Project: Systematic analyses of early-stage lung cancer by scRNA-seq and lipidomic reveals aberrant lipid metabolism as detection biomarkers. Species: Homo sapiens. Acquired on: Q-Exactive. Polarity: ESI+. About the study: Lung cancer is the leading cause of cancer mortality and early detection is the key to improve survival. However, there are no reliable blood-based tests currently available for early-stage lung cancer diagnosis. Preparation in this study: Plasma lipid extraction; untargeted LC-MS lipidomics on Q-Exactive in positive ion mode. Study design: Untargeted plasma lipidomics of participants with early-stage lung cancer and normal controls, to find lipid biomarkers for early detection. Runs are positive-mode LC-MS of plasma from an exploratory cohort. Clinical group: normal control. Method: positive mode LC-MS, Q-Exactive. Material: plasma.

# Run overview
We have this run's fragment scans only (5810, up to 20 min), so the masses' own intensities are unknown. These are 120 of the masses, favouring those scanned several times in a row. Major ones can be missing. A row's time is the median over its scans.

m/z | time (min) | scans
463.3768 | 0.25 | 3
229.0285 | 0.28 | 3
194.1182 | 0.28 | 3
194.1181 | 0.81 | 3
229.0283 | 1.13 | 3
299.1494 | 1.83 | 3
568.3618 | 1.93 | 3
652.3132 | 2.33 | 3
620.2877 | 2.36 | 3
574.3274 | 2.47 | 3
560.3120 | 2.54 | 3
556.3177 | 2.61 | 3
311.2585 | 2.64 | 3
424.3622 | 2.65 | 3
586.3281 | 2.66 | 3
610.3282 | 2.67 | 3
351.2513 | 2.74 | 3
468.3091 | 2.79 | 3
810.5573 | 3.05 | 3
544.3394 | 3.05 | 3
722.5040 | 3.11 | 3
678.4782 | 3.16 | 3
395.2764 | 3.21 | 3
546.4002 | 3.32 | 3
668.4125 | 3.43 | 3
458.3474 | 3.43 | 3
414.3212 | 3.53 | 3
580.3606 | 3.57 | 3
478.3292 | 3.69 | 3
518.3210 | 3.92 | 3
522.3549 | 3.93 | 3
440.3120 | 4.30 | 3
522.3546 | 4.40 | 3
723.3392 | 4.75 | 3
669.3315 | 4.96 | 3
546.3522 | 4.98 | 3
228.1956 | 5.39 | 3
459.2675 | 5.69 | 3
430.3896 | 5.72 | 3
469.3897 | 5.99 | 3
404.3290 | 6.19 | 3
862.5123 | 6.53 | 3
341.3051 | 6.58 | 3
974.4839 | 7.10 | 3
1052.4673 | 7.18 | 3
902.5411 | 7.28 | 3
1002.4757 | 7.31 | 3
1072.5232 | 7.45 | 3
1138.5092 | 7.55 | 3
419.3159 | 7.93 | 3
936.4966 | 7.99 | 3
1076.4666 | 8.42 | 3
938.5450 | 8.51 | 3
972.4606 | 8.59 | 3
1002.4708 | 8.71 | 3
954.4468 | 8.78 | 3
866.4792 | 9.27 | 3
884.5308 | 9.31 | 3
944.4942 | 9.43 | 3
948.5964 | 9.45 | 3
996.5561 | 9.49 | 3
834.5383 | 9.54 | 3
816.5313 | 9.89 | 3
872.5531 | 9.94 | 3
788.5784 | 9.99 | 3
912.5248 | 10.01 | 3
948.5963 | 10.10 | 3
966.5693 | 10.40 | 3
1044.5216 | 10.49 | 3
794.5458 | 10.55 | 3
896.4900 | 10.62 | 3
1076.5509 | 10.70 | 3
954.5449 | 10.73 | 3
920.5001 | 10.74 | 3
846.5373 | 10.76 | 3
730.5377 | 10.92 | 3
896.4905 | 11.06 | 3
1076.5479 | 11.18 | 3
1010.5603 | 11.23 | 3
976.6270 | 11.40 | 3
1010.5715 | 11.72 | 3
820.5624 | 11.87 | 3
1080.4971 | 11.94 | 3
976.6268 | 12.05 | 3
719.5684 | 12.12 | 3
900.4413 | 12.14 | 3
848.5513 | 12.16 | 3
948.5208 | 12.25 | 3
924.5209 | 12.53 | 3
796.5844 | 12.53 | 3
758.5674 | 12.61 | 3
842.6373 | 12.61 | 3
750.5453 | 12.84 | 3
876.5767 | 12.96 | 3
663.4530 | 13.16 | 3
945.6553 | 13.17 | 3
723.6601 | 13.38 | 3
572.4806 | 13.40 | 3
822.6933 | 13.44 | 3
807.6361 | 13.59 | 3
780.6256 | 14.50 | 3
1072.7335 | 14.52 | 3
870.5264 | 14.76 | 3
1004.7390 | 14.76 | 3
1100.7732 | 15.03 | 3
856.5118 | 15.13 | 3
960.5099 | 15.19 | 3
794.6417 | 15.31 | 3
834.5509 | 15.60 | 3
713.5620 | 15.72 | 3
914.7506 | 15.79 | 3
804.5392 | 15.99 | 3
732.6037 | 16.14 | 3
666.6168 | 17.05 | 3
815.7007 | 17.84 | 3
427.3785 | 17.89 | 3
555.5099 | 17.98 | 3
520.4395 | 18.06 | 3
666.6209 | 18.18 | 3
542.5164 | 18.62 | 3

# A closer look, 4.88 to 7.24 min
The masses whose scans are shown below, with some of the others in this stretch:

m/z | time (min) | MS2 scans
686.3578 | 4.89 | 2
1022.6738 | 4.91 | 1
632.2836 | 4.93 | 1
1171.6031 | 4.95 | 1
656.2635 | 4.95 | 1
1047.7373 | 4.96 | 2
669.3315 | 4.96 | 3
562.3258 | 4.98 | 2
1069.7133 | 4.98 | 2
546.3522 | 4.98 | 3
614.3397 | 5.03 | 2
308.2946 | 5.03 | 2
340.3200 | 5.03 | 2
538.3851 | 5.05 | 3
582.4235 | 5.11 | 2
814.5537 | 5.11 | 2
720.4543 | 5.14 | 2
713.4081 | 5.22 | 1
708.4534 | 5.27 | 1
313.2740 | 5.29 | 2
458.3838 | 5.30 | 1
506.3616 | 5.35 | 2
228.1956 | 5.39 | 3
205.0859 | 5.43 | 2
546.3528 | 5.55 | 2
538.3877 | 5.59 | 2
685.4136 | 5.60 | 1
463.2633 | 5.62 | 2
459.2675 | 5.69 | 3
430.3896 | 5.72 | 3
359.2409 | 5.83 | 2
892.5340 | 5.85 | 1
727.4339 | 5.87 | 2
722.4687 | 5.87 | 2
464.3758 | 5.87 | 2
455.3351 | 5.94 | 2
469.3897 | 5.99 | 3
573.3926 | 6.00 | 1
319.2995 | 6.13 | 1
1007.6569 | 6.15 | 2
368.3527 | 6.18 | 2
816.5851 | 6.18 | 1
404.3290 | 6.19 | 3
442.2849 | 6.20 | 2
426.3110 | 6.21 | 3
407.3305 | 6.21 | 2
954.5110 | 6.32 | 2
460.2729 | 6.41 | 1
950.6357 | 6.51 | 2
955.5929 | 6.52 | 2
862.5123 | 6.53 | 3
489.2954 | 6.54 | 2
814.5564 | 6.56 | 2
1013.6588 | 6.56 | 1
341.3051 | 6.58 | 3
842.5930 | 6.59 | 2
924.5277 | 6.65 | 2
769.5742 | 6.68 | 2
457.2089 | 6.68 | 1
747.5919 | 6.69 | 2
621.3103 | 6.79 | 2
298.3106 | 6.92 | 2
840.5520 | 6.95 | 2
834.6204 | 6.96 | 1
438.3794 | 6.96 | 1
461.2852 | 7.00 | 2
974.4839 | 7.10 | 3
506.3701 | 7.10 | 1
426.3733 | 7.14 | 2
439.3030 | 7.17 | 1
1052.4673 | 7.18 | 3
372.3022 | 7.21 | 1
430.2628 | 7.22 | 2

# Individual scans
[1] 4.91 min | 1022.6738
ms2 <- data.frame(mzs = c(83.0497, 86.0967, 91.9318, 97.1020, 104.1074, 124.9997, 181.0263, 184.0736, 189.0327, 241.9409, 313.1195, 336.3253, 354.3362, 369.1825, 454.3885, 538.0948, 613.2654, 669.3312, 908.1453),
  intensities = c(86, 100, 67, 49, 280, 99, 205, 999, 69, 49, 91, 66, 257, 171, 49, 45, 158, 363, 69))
Small ions: 104.1074 C5H14NO+, 86.0967 C5H12N+. Possible markers: 104.1074 (choline).

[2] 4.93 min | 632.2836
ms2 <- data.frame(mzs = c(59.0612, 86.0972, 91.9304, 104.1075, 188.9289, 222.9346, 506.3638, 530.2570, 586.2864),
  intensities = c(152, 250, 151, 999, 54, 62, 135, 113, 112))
Small ions: 104.1075 C5H14NO+, 86.0972 C5H12N+, 59.0612 C2H7N2+. Possible markers: 104.1075 (choline), 86.0972 (leucine or isoleucine immonium).

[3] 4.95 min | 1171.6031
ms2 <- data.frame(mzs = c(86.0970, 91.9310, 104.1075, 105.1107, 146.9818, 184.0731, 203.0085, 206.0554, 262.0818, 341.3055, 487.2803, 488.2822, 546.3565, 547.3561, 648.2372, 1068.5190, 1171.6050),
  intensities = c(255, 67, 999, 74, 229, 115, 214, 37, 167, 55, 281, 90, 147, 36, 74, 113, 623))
Small ions: 104.1075 C5H14NO+, 86.0970 C5H12N+. Possible markers: 104.1075 (choline).

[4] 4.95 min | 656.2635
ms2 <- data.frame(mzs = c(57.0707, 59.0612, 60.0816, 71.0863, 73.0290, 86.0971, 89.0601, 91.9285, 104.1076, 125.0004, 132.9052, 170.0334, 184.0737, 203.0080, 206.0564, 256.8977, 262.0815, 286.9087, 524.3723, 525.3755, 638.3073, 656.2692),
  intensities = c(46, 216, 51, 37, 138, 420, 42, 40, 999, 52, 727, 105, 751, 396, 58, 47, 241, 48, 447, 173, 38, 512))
Small ions: 104.1076 C5H14NO+, 86.0971 C5H12N+, 73.0290 C3H5O2+, 60.0816 C3H10N+, 59.0612 C2H7N2+. Possible markers: 104.1076 (choline).

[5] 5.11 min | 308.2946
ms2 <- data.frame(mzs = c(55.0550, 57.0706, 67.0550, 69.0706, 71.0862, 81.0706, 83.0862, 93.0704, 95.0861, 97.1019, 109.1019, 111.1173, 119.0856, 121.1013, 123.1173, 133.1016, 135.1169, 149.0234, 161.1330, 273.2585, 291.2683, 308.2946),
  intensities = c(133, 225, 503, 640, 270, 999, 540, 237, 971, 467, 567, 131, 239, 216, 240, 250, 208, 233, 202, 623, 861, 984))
Composition C20H38NO+; not identified further.
Fragment ions:
- m/z 55.0550 C4H7+
- m/z 57.0706 C4H9+
- m/z 67.0550 C5H7+
- m/z 69.0706 C5H9+
- m/z 71.0862 C5H11+
- m/z 81.0706 C6H9+
- m/z 83.0862 C6H11+
- m/z 93.0704 C7H9+
- m/z 95.0861 C7H11+
- m/z 97.1019 C7H13+
- m/z 109.1019 C8H13+
- m/z 111.1173 C8H15+
- m/z 119.0856 C9H11+
- m/z 121.1013 C9H13+
- m/z 123.1173 C9H15+
- m/z 133.1016 C10H13+
- m/z 135.1169 C10H15+
- m/z 161.1330 C12H17+
- m/z 273.2585 C20H33+ loss of H2O + NH3
- m/z 291.2683 C20H35O+ loss of NH3
- m/z 308.2946 C20H38NO+ (precursor)

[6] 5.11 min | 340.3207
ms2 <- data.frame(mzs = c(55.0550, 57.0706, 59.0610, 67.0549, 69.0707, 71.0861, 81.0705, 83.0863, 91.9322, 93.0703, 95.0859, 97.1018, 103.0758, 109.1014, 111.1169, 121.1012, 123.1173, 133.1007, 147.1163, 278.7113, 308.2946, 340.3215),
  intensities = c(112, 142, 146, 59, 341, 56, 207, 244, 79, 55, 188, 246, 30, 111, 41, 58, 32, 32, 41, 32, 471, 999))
Composition C21H42NO2+; not identified further.
Fragment ions:
- m/z 55.0550 C4H7+
- m/z 57.0706 C4H9+
- m/z 67.0549 C5H7+
- m/z 69.0707 C5H9+
- m/z 71.0861 C5H11+
- m/z 81.0705 C6H9+
- m/z 83.0863 C6H11+
- m/z 93.0703 C7H9+
- m/z 95.0859 C7H11+
- m/z 97.1018 C7H13+
- m/z 103.0758 C5H11O2+
- m/z 109.1014 C8H13+
- m/z 111.1169 C8H15+
- m/z 121.1012 C9H13+
- m/z 123.1173 C9H15+
- m/z 133.1007 C10H13+
- m/z 308.2946 C20H38NO+ loss of CH4O
- m/z 340.3215 C21H42NO2+ (precursor)

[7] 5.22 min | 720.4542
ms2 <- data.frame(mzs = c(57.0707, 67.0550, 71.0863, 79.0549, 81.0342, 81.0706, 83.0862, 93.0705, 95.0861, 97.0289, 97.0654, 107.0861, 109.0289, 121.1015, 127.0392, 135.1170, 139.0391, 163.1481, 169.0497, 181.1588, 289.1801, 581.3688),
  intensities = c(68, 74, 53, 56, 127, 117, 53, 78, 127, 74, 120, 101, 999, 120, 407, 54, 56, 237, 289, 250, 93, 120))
Ion C36H66NO13+, likely [M+NH4]+ of C36H62O13; structure open.
Fragment ions:
- m/z 57.0707 C4H9+
- m/z 67.0550 C5H7+
- m/z 71.0863 C5H11+
- m/z 79.0549 C6H7+
- m/z 81.0342 C5H5O+
- m/z 81.0706 C6H9+
- m/z 83.0862 C6H11+
- m/z 93.0705 C7H9+
- m/z 95.0861 C7H11+
- m/z 97.0289 C5H5O2+
- m/z 97.0654 C6H9O+
- m/z 107.0861 C8H11+
- m/z 109.0289 C6H5O2+
- m/z 121.1015 C9H13+
- m/z 127.0392 C6H7O3+
- m/z 135.1170 C10H15+
- m/z 139.0391 C7H7O3+
- m/z 163.1481 C12H19+
- m/z 169.0497 C8H9O4+
- m/z 181.1588 C12H21O+
- m/z 289.1801 C18H25O3+

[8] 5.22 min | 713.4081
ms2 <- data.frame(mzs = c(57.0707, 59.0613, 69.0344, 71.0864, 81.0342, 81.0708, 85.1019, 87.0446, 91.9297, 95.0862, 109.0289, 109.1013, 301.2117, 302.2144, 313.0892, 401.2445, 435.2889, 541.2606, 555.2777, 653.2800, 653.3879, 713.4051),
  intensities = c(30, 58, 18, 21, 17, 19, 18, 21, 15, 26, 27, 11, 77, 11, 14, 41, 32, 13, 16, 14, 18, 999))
Neutral losses: C2H4O2 to 653.3879. Small ions: 109.1013 C8H13+, 95.0862 C7H11+, 87.0446 C4H7O2+, 85.1019 C6H13+, 81.0708 C6H9+, 71.0864 C5H11+, 69.0344 C4H5O+, 59.0613 C2H7N2+, 57.0707 C4H9+.

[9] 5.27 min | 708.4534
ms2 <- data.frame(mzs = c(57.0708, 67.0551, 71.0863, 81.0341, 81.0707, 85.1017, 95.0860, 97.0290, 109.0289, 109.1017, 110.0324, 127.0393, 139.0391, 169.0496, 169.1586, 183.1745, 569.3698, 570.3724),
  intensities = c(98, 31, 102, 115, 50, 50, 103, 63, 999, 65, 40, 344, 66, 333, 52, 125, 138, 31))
Ion C35H66NO13+, likely [M+NH4]+ of C35H62O13; structure open. Class: Saccharolipids.
Fragment ions:
- m/z 57.0708 C4H9+
- m/z 71.0863 C5H11+
- m/z 81.0341 C5H5O+
- m/z 81.0707 C6H9+
- m/z 85.1017 C6H13+
- m/z 95.0860 C7H11+
- m/z 97.0290 C5H5O2+
- m/z 109.0289 C6H5O2+
- m/z 109.1017 C8H13+
- m/z 127.0393 C6H7O3+
- m/z 139.0391 C7H7O3+
- m/z 169.0496 C8H9O4+
- m/z 169.1586 C11H21O+
- m/z 183.1745 C12H23O+
Structure candidates for C35H62O13 [M+NH4]+, most likely first:
- CCCCCCCCCCCC(=O)OC1C(OCC(O)C(O)CO)OC(COC(C)=O)C(OC(C)=O)C1OC(=O)CCCCCCCC (in silico) 0.17
- other 0.83

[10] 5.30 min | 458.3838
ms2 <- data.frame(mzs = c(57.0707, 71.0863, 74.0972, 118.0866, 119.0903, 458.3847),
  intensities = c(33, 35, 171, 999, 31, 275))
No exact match. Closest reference: Val-C20:0, CCCCCCCCCCCCCCCCCCCC(=O)NC(C(=O)O)C(C)C ([M+H]+ 412.3785), shifted by +46.0055 (+CH2O2). Likely C26H51NO5, observed as [M+H]+. The formula is firmer than the structure.
Fragment ions:
- m/z 57.0707 C4H9+
- m/z 71.0863 C5H11+
- m/z 118.0866 C5H12NO2+
- m/z 458.3847 C26H52NO5+ (precursor)

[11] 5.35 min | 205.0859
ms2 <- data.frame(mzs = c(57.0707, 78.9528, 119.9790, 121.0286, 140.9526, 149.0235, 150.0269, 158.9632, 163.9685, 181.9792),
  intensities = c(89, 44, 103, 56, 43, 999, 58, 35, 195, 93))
[M+H-H2O]+ of C12H14O4; a weak lead is Monobutyl phthalate, CCCCOC(=O)c1ccccc1C(=O)O or something close to it.
Fragment ions:
- m/z 57.0707 C4H9+
- m/z 121.0286 C7H5O2+ loss of C5H8O
- m/z 149.0235 C8H5O3+ loss of C4H8
Structure candidates for C12H14O4 [M+H-H2O]+, most likely first:
- Monobutyl phthalate, CCCCOC(=O)c1ccccc1C(=O)O 0.21
- other 0.79

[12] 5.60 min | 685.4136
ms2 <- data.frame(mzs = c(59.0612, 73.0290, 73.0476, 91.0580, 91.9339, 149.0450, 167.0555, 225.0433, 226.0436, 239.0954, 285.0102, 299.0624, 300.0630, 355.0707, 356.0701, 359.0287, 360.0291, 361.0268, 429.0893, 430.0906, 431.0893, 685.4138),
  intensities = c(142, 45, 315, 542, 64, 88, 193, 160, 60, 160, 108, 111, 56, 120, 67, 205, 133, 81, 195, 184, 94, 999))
Reads as siloxane background ion.

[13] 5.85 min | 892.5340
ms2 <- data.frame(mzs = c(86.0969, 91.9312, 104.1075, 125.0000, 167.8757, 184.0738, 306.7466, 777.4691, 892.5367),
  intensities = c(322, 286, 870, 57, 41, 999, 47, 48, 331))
Small ions: 104.1075 C5H14NO+, 86.0969 C5H12N+. Possible markers: 104.1075 (choline).

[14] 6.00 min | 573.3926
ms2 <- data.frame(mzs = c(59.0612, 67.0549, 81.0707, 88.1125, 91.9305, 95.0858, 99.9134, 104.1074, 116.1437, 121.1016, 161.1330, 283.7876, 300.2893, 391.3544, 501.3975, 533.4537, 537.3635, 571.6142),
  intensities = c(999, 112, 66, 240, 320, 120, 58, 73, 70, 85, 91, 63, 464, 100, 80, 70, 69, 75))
Small ions: 161.1330 C12H17+, 121.1016 C9H13+, 116.1437 C7H18N+, 104.1074 C5H14NO+, 95.0858 C7H11+, 88.1125 C5H14N+, 81.0707 C6H9+, 67.0549 C5H7+, 59.0612 C2H7N2+.

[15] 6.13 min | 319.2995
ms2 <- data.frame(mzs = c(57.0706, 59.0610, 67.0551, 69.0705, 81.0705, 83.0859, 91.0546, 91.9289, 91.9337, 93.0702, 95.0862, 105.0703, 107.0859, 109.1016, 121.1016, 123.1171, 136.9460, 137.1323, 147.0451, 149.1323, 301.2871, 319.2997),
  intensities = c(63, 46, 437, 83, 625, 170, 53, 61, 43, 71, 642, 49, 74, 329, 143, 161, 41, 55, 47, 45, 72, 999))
Composition C22H39O+; not identified further.
Fragment ions:
- m/z 57.0706 C4H9+
- m/z 67.0551 C5H7+
- m/z 69.0705 C5H9+
- m/z 81.0705 C6H9+
- m/z 83.0859 C6H11+
- m/z 91.0546 C7H7+
- m/z 93.0702 C7H9+
- m/z 95.0862 C7H11+
- m/z 105.0703 C8H9+
- m/z 107.0859 C8H11+
- m/z 109.1016 C8H13+
- m/z 121.1016 C9H13+
- m/z 123.1171 C9H15+
- m/z 137.1323 C10H17+
- m/z 149.1323 C11H17+
- m/z 319.2997 C22H39O+ (precursor)

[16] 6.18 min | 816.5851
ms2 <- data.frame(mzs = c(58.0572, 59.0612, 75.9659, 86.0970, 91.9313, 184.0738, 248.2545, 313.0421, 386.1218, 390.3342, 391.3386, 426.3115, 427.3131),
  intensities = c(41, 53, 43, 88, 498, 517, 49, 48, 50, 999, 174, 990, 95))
Lipid: PC O-40:8 (C48H82NO7P, [M+H]+).
Fragment ions:
- m/z 86.0970 C5H12N+

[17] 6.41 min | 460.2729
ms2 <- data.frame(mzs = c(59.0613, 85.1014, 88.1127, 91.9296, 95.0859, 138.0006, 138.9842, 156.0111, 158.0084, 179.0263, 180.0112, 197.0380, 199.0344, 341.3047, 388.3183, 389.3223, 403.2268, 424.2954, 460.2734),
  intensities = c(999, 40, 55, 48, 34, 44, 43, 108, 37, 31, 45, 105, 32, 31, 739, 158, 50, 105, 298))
Small ions: 88.1127 C5H14N+, 59.0613 C2H7N2+.

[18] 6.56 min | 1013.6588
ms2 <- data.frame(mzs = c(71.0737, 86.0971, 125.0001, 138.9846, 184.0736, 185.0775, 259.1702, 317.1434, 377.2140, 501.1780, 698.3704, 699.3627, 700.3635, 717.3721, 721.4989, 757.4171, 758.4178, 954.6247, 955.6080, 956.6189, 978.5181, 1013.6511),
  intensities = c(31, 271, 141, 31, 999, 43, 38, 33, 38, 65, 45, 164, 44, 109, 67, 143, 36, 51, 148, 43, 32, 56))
Probably LPC 16:0, C24H50NO7P, as [2M+Na]+. Another ion of the same compound would help confirm this.
Fragment ions:
- m/z 86.0971 C5H12N+
- m/z 698.3704 C28H62NO14P2+
- m/z 757.4171 C32H68N2NaO12P2+
- m/z 955.6080 C46H94NaO14P2+ loss of C2H6N2
- m/z 1013.6511 C48H100N2NaO14P2+ (precursor)

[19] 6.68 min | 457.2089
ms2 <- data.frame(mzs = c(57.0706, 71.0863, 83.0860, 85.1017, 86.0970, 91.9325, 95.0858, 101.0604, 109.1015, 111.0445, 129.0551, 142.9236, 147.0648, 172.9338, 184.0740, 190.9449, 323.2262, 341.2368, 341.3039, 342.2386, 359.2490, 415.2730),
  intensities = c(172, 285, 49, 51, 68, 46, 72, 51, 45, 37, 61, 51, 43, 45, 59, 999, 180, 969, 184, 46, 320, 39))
Small ions: 95.0858 C7H11+, 86.0970 C5H12N+, 85.1017 C6H13+, 71.0863 C5H11+, 57.0706 C4H9+.

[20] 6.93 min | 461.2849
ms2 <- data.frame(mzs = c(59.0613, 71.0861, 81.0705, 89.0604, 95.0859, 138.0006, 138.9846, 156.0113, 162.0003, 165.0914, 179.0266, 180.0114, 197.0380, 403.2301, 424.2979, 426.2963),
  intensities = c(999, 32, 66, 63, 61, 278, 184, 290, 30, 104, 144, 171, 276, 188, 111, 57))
Small ions: 95.0859 C7H11+, 89.0604 C4H9O2+, 81.0705 C6H9+, 59.0613 C2H7N2+.

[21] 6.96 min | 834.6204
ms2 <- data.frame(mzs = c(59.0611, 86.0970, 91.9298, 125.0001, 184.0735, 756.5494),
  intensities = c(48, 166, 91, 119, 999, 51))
Ion C45H89NO10P+, likely [M+H]+ of C45H88NO10P; structure open. Class: Glycerophospholipids.
Fragment ions:
- m/z 86.0970 C5H12N+
- m/z 125.0001 C2H6O4P+

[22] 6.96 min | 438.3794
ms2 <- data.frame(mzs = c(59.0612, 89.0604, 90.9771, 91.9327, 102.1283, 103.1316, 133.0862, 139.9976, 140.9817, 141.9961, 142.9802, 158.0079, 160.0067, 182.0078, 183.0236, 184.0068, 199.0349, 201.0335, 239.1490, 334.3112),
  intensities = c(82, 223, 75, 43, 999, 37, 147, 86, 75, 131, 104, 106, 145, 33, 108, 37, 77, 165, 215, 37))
Best ion formula, uncertain: C23H52NO6+. This scan alone may not settle the call.
Fragment ions:
- m/z 239.1490 C10H23O6+

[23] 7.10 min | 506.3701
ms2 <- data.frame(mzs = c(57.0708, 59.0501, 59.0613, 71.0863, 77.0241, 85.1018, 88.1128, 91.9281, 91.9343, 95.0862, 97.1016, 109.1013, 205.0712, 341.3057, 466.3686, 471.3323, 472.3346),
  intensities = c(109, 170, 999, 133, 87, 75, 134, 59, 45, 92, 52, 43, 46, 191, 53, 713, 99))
Small ions: 97.1016 C7H13+, 95.0862 C7H11+, 88.1128 C5H14N+, 85.1018 C6H13+, 77.0241 C2H5O3+, 71.0863 C5H11+, 59.0613 C2H7N2+, 59.0501 C3H7O+, 57.0708 C4H9+.

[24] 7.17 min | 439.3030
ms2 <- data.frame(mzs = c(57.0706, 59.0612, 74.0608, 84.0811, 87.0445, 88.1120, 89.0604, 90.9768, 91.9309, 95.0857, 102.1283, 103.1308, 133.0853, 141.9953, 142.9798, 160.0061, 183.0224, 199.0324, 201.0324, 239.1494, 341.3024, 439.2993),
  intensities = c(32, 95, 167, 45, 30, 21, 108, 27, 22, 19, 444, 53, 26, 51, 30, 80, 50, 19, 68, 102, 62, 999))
Small ions: 102.1283 C6H16N+, 89.0604 C4H9O2+, 87.0445 C4H7O2+, 84.0811 C5H10N+, 74.0608 C3H8NO+, 59.0612 C2H7N2+, 57.0706 C4H9+. Possible markers: 89.0604 (polyethylene glycol unit).

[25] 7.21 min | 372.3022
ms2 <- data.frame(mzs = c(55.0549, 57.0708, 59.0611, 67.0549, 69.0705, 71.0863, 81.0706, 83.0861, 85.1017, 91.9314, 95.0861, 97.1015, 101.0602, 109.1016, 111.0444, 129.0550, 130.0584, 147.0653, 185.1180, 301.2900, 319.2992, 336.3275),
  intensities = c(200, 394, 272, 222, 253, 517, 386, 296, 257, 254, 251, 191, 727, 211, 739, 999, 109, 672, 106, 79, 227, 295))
Neutral losses: HCl to 336.3275. Small ions: 109.1016 C8H13+, 97.1015 C7H13+, 95.0861 C7H11+, 85.1017 C6H13+, 83.0861 C6H11+, 81.0706 C6H9+, 71.0863 C5H11+, 69.0705 C5H9+, 67.0549 C5H7+, 59.0611 C2H7N2+, 57.0708 C4H9+, 55.0549 C4H7+.

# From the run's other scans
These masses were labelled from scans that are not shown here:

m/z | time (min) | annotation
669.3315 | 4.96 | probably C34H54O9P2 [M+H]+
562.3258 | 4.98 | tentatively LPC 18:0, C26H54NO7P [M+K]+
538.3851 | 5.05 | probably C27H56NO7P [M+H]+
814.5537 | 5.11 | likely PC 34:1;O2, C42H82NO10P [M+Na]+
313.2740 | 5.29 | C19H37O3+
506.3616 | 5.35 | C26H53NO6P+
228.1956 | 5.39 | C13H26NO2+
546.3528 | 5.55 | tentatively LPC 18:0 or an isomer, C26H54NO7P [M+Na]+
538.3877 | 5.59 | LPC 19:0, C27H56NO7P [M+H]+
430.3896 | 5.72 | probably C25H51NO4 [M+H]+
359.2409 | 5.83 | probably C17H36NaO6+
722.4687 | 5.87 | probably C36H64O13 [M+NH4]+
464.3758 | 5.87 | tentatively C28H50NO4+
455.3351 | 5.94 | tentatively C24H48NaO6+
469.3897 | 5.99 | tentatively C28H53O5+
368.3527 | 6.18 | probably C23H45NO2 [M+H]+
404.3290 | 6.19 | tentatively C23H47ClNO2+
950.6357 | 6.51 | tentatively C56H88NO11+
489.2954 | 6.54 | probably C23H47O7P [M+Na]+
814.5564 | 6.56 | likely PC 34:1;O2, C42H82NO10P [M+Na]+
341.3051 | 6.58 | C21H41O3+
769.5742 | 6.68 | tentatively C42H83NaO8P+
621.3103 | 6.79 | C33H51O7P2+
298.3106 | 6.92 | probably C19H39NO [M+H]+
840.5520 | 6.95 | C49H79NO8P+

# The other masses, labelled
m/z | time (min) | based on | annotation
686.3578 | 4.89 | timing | probably [M+NH4]+ of the molecule that gives 669.3315 (C34H54O9P2)
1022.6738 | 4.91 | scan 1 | unlabelled
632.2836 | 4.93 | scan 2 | unlabelled
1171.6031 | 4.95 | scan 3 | unlabelled
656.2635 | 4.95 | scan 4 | unlabelled
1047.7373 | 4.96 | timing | probably [2M+H]+ of the molecule that gives 562.3258 (tentatively LPC 18:0)
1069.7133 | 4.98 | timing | probably [2M+Na]+ of the molecule that gives 562.3258 (tentatively LPC 18:0)
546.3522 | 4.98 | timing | probably [M+Na]+ of the molecule that gives 562.3258 (tentatively LPC 18:0)
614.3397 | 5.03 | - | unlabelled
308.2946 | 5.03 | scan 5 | C20H38NO+
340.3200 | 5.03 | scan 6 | C21H42NO2+
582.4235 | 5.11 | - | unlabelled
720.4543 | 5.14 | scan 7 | probably C36H62O13 [M+NH4]+
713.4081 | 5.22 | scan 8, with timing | probably [M+Na]+ of the molecule that gives 708.4534 (C35H62O13)
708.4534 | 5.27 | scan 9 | probably C35H62O13 [M+NH4]+
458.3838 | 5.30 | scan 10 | probably C26H51NO5 [M+H]+
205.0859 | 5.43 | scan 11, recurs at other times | tentatively Monobutyl phthalate or an isomer, C12H14O4 [M+H-H2O]+, usually a lab contaminant (perhaps background, or a peak's tail)
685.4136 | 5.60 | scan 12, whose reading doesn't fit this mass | unlabelled
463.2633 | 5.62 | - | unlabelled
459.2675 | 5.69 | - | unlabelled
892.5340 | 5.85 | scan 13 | unlabelled
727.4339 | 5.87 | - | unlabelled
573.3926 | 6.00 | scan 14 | unlabelled
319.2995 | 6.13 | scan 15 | C22H39O+
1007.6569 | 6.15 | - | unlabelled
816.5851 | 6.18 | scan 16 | PC O-40:8, C48H82NO7P [M+H]+
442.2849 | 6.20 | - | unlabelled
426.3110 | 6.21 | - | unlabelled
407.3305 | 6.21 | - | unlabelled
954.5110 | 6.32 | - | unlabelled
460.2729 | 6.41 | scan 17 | unlabelled
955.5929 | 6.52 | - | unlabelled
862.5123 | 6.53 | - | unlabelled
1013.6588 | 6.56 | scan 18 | likely LPC 16:0, C24H50NO7P [2M+Na]+
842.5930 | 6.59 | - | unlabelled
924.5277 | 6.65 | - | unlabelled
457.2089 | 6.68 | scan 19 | unlabelled
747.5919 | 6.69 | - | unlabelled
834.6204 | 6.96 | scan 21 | probably C45H88NO10P [M+H]+
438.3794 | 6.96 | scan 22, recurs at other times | tentatively C23H52NO6+ (perhaps background, or a peak's tail)
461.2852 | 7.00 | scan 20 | unlabelled
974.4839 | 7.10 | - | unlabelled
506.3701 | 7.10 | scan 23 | unlabelled
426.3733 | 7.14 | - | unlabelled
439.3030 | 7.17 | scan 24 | unlabelled
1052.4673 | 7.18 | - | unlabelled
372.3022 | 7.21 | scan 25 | unlabelled
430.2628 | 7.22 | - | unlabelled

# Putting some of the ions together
- At 4.96 min, 2 masses probably come from one molecule, C34H54O9P2: 669.3315 [M+H]+ and 686.3578 [M+NH4]+.
- At 4.98 min, 4 masses probably come from one molecule, tentatively LPC 18:0 (C26H54NO7P): 562.3258 [M+K]+, 546.3522 [M+Na]+, 1047.7373 [2M+H]+ and 1069.7133 [2M+Na]+.
- At 5.27 min, 2 masses probably come from one molecule, C35H62O13: 708.4534 [M+NH4]+ and 713.4081 [M+Na]+.